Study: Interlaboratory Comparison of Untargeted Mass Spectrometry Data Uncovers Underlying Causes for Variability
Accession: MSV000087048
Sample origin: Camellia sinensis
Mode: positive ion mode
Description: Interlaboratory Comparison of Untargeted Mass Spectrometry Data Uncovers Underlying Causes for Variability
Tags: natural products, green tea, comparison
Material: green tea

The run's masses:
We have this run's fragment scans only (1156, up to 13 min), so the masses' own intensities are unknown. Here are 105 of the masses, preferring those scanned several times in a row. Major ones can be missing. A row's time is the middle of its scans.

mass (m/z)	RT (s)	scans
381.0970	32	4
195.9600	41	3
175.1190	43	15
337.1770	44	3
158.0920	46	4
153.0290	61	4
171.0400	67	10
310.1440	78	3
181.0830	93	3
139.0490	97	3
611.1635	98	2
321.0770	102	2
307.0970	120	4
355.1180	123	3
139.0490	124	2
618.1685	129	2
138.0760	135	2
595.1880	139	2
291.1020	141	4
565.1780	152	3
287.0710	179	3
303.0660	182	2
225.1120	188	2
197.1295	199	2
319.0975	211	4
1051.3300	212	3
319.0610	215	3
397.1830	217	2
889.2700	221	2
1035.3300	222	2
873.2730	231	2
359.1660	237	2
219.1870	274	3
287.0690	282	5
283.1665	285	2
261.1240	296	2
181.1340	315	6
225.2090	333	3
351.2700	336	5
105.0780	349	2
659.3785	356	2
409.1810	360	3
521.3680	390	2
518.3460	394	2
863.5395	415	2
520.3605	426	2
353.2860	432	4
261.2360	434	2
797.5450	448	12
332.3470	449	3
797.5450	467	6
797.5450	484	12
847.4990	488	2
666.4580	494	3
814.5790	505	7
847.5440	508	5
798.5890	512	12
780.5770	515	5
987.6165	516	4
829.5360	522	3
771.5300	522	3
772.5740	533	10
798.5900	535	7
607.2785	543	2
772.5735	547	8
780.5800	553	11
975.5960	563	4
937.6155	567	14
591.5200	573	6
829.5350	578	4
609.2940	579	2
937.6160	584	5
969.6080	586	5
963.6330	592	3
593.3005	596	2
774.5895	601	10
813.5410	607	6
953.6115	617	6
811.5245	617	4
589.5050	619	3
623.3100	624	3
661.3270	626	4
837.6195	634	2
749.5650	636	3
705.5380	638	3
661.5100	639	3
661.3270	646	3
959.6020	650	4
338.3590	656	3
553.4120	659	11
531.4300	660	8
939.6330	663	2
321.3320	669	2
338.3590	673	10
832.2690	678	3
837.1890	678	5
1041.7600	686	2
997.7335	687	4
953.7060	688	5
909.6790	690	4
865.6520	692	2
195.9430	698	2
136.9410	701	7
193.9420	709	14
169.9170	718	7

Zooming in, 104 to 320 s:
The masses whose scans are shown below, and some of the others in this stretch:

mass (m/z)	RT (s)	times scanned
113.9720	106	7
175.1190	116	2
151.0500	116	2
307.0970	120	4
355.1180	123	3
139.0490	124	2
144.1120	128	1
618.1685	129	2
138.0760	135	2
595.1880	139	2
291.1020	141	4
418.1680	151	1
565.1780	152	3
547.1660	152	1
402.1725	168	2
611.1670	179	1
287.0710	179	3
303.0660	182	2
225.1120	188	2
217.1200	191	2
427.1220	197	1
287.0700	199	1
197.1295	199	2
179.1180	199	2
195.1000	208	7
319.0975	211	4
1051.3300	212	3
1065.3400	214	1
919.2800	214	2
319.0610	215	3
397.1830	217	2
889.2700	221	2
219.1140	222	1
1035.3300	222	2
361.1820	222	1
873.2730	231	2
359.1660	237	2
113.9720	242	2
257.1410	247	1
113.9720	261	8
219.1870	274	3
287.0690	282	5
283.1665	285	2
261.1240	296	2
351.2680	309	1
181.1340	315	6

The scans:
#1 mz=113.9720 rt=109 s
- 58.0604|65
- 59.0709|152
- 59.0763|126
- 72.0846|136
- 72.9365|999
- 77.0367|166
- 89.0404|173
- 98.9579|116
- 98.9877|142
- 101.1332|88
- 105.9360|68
Likely inorganic or metal-containing ion. A better scan would help confirm this.

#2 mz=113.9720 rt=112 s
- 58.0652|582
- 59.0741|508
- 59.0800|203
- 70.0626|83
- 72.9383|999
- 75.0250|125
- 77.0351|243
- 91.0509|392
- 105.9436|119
Likely inorganic or metal-containing ion. A better scan would help confirm this.

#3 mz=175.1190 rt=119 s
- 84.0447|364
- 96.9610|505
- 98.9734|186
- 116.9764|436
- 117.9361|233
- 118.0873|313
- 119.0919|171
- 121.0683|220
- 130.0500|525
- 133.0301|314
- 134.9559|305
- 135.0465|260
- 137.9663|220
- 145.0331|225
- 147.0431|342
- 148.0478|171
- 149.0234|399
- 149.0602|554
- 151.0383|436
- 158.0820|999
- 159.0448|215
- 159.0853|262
Best ion formula, uncertain: C6H15N4O2+. The call may need more than this one scan. Some main peaks are unassigned, so the spectrum may be mixed.

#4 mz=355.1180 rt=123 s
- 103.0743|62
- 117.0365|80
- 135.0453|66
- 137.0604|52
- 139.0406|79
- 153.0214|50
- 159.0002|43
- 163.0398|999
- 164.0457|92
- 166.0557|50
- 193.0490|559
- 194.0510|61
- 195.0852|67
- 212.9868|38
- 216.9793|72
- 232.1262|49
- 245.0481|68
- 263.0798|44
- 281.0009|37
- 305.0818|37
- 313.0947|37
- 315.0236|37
Ion C20H19O6+, likely [M+H]+ of C20H18O6; structure open. Class: Cinnamic acids and derivatives. A better scan would help confirm this.
Fragment ions:
193.0490 C10H9O4+
163.0398 C9H7O3+
137.0604 C8H9O2+
135.0453 C8H7O2+
103.0743 C5H11O2+
Ranked candidates for C20H18O6 [M+H]+:
0.36 COc1cc(C=CC(=O)CC(=O)C=Cc2ccc(O)c(O)c2)ccc1O
0.64 something else

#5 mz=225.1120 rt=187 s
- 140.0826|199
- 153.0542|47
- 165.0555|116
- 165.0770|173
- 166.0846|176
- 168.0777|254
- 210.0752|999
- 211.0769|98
Best ion formula, uncertain: C12H17O4+. A better scan would help confirm this.

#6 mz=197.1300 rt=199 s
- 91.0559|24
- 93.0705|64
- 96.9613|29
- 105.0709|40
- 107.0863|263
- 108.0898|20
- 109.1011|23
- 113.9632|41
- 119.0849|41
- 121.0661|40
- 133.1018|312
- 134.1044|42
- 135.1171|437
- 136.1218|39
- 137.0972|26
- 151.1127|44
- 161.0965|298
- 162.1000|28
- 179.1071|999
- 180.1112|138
Best ion formula, uncertain: C10H17N2O2+.

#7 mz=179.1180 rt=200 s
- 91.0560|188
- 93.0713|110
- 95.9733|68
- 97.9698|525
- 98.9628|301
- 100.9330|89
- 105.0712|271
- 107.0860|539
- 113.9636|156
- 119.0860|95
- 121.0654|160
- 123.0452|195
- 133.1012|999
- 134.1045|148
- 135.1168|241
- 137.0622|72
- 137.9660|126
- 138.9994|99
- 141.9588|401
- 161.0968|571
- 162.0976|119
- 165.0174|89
Ion formula C10H15N2O+; adduct and structure open.

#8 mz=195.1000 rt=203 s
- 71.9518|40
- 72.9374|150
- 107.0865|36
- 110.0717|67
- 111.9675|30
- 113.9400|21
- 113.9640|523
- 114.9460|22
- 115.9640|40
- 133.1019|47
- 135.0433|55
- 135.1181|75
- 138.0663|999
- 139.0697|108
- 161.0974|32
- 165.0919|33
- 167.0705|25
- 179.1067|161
Best ion formula, uncertain: C11H15O3+. A better scan would help confirm this.
Fragment ions:
135.0433 C8H7O2+
133.1019 C10H13+

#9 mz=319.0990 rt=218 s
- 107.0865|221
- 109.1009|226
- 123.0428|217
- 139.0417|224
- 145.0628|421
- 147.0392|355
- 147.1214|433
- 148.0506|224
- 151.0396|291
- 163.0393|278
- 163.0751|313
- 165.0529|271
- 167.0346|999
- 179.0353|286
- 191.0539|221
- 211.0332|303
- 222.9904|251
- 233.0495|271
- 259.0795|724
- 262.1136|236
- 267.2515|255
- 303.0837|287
Best ion formula, uncertain: C20H15O4+. A better scan would help confirm this.

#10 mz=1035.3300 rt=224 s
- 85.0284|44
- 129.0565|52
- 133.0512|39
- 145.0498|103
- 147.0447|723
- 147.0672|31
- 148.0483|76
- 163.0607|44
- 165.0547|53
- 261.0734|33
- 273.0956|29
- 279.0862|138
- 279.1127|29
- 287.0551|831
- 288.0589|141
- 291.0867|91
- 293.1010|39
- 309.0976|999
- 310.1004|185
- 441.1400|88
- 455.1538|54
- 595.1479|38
Best ion formula, uncertain: C48H59O25+.
Fragment ions:
455.1538 C21H27O11+
441.1400 C20H25O11+
309.0976 C15H17O7+
291.0867 C15H15O6+
287.0551 C15H11O6+
279.0862 C14H15O6+
165.0547 C9H9O3+
163.0607 C6H11O5+
147.0447 C9H7O2+
145.0498 C6H9O4+
85.0284 C4H5O2+

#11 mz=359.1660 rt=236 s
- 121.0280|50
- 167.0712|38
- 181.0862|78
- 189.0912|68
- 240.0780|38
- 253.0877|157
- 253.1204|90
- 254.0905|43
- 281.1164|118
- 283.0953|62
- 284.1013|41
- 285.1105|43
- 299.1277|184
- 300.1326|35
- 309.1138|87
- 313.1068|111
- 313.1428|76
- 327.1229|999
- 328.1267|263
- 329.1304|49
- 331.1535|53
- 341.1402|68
Likely metal adduct ion.

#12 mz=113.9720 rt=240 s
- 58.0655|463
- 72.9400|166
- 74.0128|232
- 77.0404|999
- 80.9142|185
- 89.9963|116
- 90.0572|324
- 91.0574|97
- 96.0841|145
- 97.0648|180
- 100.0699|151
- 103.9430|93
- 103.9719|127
Likely inorganic or metal-containing ion. A better scan would help confirm this.

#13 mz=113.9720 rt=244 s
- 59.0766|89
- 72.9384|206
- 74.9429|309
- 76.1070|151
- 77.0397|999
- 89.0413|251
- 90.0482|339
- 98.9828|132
Likely inorganic or metal-containing ion. A better scan would help confirm this.

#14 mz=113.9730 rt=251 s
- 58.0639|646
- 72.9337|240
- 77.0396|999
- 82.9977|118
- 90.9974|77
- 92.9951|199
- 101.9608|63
Likely inorganic or metal-containing ion. A better scan would help confirm this.

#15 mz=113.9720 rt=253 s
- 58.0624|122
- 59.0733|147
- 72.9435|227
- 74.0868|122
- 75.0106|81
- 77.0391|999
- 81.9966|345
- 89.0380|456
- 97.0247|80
Likely inorganic or metal-containing ion. A better scan would help confirm this.

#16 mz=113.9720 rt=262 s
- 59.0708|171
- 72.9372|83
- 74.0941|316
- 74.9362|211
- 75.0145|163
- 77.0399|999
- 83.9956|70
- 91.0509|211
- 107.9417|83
Likely inorganic or metal-containing ion. A better scan would help confirm this.

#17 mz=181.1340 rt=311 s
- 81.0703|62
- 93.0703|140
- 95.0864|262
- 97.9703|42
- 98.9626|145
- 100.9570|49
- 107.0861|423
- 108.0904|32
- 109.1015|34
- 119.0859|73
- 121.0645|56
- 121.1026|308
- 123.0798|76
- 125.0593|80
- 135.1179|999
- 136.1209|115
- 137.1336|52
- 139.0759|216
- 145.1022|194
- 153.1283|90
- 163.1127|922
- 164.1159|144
Best ion formula, uncertain: C10H17N2O+. Another ion of the same compound would help confirm this.

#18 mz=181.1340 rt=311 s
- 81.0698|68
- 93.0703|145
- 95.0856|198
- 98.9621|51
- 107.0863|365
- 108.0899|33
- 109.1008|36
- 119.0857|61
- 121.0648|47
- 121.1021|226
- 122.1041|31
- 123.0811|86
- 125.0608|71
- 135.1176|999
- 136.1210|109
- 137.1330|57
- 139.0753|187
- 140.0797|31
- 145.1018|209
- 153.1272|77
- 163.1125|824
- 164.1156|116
Best ion formula, uncertain: C10H17N2O+. Another ion of the same compound would help confirm this.

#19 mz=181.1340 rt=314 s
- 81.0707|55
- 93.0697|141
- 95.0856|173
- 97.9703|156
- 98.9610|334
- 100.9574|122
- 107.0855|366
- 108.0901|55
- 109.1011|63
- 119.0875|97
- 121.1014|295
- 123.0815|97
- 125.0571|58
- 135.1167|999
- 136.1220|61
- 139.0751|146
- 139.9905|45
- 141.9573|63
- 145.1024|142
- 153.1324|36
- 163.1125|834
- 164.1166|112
Best ion formula, uncertain: C10H17N2O+. Another ion of the same compound would help confirm this.

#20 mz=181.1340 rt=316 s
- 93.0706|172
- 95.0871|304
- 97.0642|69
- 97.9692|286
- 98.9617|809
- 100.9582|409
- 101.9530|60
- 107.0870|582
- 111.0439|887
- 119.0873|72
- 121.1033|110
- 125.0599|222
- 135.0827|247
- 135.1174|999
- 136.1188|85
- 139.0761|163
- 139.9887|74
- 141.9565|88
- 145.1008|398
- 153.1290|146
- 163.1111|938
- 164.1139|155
Best ion formula, uncertain: C10H17N2O+. Another ion of the same compound would help confirm this.

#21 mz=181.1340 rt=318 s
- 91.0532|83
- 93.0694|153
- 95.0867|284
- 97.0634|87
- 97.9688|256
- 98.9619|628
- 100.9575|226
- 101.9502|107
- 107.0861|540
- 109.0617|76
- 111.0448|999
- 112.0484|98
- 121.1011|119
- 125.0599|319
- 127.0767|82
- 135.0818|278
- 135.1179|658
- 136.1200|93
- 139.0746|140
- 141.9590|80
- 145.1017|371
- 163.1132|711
Best ion formula, uncertain: C10H17N2O+. Another ion of the same compound would help confirm this.

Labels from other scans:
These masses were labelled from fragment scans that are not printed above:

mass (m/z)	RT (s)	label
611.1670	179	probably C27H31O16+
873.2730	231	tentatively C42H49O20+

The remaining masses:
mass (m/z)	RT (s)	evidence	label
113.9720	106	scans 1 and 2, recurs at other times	probably an inorganic or metal-containing ion (perhaps background, or a peak's tail)
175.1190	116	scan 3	tentatively C6H15N4O2+ (the spectrum may be mixed)
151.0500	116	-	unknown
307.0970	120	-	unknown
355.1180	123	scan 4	probably C20H18O6 [M+H]+
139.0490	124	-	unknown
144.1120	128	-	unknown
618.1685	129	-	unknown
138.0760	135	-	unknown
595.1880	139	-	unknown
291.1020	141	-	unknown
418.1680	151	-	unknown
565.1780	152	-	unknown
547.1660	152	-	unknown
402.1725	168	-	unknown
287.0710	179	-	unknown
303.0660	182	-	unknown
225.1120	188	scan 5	tentatively C12H17O4+
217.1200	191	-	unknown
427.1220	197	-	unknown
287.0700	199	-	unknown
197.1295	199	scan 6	tentatively C10H17N2O2+
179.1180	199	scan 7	probably C10H15N2O+
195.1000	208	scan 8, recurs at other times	tentatively C11H15O3+ (perhaps background, or a peak's tail)
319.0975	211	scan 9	tentatively C20H15O4+
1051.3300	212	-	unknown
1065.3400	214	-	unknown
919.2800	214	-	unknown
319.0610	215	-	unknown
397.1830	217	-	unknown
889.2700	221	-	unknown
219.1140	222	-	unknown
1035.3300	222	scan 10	tentatively C48H59O25+
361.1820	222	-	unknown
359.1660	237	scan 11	probably a metal adduct ion
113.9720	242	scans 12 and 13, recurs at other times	probably an inorganic or metal-containing ion (perhaps background, or a peak's tail)
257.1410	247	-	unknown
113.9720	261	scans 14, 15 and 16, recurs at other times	probably an inorganic or metal-containing ion (perhaps background, or a peak's tail)
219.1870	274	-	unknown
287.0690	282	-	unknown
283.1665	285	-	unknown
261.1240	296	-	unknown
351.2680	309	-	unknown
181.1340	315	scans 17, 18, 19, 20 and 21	tentatively C10H17N2O+